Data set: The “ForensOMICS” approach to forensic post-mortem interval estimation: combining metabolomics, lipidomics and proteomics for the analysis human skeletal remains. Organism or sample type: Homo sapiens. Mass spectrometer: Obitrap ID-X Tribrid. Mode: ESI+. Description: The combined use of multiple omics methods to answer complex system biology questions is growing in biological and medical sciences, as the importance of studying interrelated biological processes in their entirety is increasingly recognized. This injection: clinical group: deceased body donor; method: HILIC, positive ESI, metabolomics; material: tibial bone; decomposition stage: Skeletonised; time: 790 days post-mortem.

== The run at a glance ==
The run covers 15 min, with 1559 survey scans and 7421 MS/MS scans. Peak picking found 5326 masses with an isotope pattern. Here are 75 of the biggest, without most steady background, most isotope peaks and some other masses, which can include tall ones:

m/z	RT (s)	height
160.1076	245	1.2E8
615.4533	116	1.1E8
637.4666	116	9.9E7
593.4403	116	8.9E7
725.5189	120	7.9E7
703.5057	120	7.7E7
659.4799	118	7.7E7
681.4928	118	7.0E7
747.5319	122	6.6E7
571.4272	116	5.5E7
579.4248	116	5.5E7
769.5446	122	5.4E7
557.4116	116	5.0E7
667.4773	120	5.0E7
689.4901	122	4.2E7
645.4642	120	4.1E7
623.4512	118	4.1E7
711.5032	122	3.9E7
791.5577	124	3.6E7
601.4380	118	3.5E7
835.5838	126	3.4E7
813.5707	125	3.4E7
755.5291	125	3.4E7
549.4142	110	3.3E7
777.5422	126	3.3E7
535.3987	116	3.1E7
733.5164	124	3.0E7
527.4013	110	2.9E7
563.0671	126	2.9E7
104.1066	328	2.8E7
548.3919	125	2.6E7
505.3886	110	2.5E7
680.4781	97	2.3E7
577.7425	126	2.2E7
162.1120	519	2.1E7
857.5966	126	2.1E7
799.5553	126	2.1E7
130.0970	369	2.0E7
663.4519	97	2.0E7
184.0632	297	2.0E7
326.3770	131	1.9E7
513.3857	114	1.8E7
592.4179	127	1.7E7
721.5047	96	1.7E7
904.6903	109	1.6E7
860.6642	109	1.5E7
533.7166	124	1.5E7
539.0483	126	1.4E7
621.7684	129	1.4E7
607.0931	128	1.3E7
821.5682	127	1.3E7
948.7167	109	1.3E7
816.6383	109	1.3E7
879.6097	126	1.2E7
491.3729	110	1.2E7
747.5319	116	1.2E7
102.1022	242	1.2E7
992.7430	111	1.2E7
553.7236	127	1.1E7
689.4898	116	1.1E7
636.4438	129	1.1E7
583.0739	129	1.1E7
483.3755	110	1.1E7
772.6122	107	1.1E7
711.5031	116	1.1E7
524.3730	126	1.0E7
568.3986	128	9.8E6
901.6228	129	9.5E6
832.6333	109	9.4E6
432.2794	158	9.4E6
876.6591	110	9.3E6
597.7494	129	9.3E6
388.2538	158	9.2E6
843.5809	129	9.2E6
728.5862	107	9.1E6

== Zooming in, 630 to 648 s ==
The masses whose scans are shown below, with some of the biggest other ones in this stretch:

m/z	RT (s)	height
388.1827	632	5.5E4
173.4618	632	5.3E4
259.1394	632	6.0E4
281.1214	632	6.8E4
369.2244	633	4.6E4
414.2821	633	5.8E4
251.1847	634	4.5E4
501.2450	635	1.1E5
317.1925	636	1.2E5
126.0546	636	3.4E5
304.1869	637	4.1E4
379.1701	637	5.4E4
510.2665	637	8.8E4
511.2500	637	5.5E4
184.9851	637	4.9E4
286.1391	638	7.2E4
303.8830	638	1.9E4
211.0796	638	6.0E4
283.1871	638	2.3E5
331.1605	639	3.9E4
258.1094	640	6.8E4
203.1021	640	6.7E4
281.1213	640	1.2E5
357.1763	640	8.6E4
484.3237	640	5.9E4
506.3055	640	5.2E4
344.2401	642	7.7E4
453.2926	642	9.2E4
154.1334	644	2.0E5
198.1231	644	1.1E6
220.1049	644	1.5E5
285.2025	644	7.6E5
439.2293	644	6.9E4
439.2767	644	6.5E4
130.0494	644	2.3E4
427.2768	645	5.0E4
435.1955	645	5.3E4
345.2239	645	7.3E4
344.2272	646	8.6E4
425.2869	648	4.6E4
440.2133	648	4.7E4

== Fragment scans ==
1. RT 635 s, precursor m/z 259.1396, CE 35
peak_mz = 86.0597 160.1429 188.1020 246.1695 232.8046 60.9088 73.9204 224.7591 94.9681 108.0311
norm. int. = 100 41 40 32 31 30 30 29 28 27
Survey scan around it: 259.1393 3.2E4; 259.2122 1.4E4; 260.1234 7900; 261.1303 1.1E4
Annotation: Likely formula C10H18N4O4 ([M+H]+, ion C10H19N4O4+). Class: Carboxylic acids and derivatives. This scan alone may not settle the call.
Possible structures for C10H18N4O4 [M+H]+ (probability):
- CC(N)C(=O)N1CC(O)CC1C(=O)NCC(N)=O (in silico): 0.21
- not listed: 0.79
Peak assignments:
- 86.0597 C4H8NO+
- 108.0311 C5H4N2O+•
- 160.1429 C7H18N3O+ loss of C3HNO3
- 188.1020 C7H14N3O3+ loss of C3H5NO

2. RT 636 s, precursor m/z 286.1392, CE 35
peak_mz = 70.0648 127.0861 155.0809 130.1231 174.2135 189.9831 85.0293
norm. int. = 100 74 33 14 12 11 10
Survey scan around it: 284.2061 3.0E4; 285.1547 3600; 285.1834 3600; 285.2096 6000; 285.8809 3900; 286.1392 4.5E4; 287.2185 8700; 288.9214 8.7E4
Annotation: Likely formula C12H19N3O5 ([M+H]+, ion C12H20N3O5+).
Possible structures for C12H19N3O5 [M+H]+ (probability):
- Glycyl-prolyl-hydroxyproline, NCC(=O)N1CCCC1C(=O)N1CC(O)CC1C(=O)O: 0.20
- Gly-Pro-Hyp, NCC(=O)N1CCCC1C(=O)N1CCC(O)C1C(=O)O: 0.10
- not listed: 0.70
Peak assignments:
- 70.0648 C4H8N+
- 127.0861 C6H11N2O+
- 155.0809 C7H11N2O2+

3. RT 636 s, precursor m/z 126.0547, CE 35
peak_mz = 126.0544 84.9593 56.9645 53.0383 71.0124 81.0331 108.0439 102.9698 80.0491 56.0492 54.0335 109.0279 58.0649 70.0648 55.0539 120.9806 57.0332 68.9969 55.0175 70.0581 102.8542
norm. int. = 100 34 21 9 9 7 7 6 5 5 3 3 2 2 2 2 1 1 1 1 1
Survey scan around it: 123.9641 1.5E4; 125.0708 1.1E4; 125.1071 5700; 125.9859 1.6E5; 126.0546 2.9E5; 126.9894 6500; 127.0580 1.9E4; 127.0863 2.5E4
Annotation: Likely formula C6H7NO2 ([M+H]+, ion C6H8NO2+).

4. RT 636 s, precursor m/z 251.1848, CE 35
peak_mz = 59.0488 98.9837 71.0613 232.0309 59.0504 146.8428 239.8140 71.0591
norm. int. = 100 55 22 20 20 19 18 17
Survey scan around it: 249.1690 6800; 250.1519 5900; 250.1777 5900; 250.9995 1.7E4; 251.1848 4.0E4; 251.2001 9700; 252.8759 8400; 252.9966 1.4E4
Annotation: The ion is C12H27O5+. This scan alone may not settle the call. Much of the strong signal is not assigned to this ion.

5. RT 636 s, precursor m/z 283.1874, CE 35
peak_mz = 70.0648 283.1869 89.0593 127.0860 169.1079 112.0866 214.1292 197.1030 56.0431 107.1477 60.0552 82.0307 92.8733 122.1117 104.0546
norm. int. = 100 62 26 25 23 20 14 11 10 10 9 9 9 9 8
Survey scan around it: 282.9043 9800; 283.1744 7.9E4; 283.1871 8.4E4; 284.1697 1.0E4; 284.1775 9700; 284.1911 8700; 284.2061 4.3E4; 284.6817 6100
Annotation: Likely formula C12H22N6O2 ([M+H]+, ion C12H23N6O2+). The spectrum may be mixed.
Peak assignments:
- 70.0648 C4H8N+
- 112.0866 C5H10N3+
- 127.0860 C6H11N2O+
- 169.1079 C7H13N4O+
- 197.1030 C8H13N4O2+ loss of C4H10N2
- 214.1292 C8H16N5O2+ loss of C4H7N
- 283.1869 C12H23N6O2+ precursor

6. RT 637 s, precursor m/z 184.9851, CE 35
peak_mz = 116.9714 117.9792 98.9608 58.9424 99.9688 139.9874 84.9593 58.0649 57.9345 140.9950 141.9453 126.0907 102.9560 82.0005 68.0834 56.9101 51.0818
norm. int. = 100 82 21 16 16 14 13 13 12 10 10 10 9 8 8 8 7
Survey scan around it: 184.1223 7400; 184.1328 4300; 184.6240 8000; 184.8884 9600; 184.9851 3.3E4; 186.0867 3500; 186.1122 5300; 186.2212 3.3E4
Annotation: Reads as inorganic or metal-containing ion.

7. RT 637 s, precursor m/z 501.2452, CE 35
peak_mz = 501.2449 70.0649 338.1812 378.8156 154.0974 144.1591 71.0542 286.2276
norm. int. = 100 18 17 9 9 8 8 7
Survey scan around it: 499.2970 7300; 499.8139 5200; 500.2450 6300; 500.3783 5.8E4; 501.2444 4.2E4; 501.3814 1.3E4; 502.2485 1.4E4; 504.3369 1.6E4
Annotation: [M+H]+ of C24H32N6O6; a weak lead is Arg-Tyr-Tyr, NC(N)=NCCCC(N)C(=O)NC(Cc1ccc(O)cc1)C(=O)NC(Cc1ccc(O)cc1)C(=O)O or something close to it. Class: Polypeptides. This scan alone may not settle the call.
Peak assignments:
- 70.0649 C4H8N+
- 154.0974 C7H12N3O+
- 286.2276 C20H30O+•
- 338.1812 C15H24N5O4+
- 501.2449 C24H33N6O6+ precursor

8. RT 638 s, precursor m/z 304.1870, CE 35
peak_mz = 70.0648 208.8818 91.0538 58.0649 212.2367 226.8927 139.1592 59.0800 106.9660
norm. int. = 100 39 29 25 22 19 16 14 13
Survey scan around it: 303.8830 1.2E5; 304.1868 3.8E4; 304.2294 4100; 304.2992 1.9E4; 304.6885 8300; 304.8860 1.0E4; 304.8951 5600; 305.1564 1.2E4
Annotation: Not annotated. The spectrum may be mixed.

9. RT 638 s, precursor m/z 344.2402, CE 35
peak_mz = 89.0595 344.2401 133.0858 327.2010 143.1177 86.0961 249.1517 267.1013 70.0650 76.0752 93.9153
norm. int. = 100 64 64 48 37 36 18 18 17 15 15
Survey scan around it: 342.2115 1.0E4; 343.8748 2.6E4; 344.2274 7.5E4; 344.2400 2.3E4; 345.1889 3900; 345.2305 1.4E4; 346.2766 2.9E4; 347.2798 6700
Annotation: Unknown. The spectrum may be mixed.

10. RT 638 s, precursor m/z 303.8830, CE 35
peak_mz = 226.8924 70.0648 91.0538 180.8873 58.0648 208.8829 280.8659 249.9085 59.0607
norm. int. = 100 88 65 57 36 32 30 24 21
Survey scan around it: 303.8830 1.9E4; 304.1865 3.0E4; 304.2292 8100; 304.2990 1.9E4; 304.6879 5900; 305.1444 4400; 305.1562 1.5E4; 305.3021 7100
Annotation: Reads as inorganic or metal-containing ion. The spectrum may be mixed.

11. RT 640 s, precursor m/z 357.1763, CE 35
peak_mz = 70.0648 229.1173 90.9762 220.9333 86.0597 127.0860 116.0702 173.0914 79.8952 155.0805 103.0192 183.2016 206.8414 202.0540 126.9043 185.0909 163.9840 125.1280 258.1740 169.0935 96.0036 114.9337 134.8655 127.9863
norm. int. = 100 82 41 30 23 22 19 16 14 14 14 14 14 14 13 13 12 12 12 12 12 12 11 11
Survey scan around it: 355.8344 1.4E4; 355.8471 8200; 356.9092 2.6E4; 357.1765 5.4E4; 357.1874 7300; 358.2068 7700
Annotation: Likely formula C15H24N4O6 ([M+H]+, ion C15H25N4O6+). This scan alone may not settle the call.
Peak assignments:
- 70.0648 C4H8N+
- 86.0597 C4H8NO+
- 116.0702 C5H10NO2+
- 127.0860 C6H11N2O+
- 155.0805 C7H11N2O2+
- 173.0914 C7H13N2O3+
- 185.0909 C8H13N2O3+
- 229.1173 C10H17N2O4+

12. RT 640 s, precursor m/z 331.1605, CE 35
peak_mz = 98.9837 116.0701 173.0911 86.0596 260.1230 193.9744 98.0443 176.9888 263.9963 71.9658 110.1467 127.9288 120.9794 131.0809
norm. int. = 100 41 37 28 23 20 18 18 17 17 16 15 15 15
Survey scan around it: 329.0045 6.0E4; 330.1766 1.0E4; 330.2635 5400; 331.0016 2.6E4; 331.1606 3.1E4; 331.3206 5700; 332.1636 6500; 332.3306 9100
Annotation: Unknown. The spectrum may be mixed.

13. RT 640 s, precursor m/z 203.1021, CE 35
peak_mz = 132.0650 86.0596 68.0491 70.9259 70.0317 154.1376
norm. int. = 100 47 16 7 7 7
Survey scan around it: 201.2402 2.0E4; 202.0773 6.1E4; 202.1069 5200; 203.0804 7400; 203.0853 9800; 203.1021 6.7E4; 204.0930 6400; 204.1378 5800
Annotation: Likely H-Ala-Hyp-OH, CC(N)C(=O)N1CC(O)CC1C(=O)O or a close isomer (C8H14N2O4, [M+H]+).
Peak assignments:
- 68.0491 C4H6N+
- 86.0596 C4H8NO+
- 132.0650 C5H10NO3+ loss of C3H5NO

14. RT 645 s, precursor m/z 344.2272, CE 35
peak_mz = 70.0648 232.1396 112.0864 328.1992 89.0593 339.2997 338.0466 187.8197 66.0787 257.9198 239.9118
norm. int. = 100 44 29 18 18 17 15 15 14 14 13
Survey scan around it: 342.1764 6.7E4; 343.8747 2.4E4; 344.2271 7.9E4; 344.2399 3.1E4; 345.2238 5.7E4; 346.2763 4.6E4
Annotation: No annotation.

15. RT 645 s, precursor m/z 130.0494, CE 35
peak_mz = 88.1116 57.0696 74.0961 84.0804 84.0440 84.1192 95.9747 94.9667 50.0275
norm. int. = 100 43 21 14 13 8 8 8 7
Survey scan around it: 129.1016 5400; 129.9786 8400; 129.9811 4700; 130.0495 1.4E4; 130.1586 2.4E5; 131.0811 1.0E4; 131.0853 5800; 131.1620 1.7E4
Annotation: Likely formula C5H7NO3 ([M+H]+, ion C5H8NO3+). The spectrum may be mixed.

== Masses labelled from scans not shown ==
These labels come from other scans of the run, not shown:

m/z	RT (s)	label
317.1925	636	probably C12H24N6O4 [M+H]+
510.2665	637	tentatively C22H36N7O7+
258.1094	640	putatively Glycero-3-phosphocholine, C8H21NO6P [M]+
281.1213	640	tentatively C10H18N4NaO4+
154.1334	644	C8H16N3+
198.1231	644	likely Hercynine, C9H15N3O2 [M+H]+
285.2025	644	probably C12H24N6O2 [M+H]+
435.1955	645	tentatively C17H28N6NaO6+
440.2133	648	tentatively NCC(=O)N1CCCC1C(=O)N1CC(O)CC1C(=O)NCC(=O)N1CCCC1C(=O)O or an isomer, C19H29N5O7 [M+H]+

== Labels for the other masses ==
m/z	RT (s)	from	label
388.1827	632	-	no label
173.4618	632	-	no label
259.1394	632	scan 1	probably C10H18N4O4 [M+H]+
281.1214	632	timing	probably [M+Na]+ of the molecule that gives 259.1394 (C10H18N4O4)
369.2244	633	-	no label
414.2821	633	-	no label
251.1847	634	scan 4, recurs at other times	probably C12H27O5+ (the spectrum may be mixed) (perhaps background, or a peak's tail)
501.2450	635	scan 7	tentatively Arg-Tyr-Tyr or an isomer, C24H32N6O6 [M+H]+
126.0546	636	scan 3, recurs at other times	probably C6H7NO2 [M+H]+ (perhaps background, or a peak's tail)
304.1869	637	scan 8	no label
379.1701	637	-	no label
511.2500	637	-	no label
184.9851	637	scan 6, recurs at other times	probably an inorganic or metal-containing ion (perhaps background, or a peak's tail)
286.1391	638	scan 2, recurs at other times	probably C12H19N3O5 [M+H]+ (perhaps background, or a peak's tail)
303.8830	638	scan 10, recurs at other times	probably an inorganic or metal-containing ion (perhaps background, or a peak's tail)
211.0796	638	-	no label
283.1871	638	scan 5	probably C12H22N6O2 [M+H]+ (the spectrum may be mixed)
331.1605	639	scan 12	no label
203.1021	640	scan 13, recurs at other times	likely H-Ala-Hyp-OH or an isomer, C8H14N2O4 [M+H]+ (perhaps background, or a peak's tail)
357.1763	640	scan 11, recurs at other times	probably C15H24N4O6 [M+H]+ (perhaps background, or a peak's tail)
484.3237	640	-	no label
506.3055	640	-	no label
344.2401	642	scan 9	no label
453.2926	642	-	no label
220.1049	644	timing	probably [M+Na]+ of the molecule that gives 198.1231 (likely Hercynine)
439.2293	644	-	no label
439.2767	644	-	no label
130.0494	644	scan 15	probably C5H7NO3 [M+H]+ (the spectrum may be mixed)
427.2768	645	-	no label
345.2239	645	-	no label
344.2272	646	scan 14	no label
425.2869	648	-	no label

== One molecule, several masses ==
- At 632 s, 2 masses probably come from one molecule, C10H18N4O4: 259.1394 [M+H]+ and 281.1214 [M+Na]+.
- At 644 s, 2 masses probably come from one molecule, likely Hercynine (C9H15N3O2): 198.1231 [M+H]+ and 220.1049 [M+Na]+.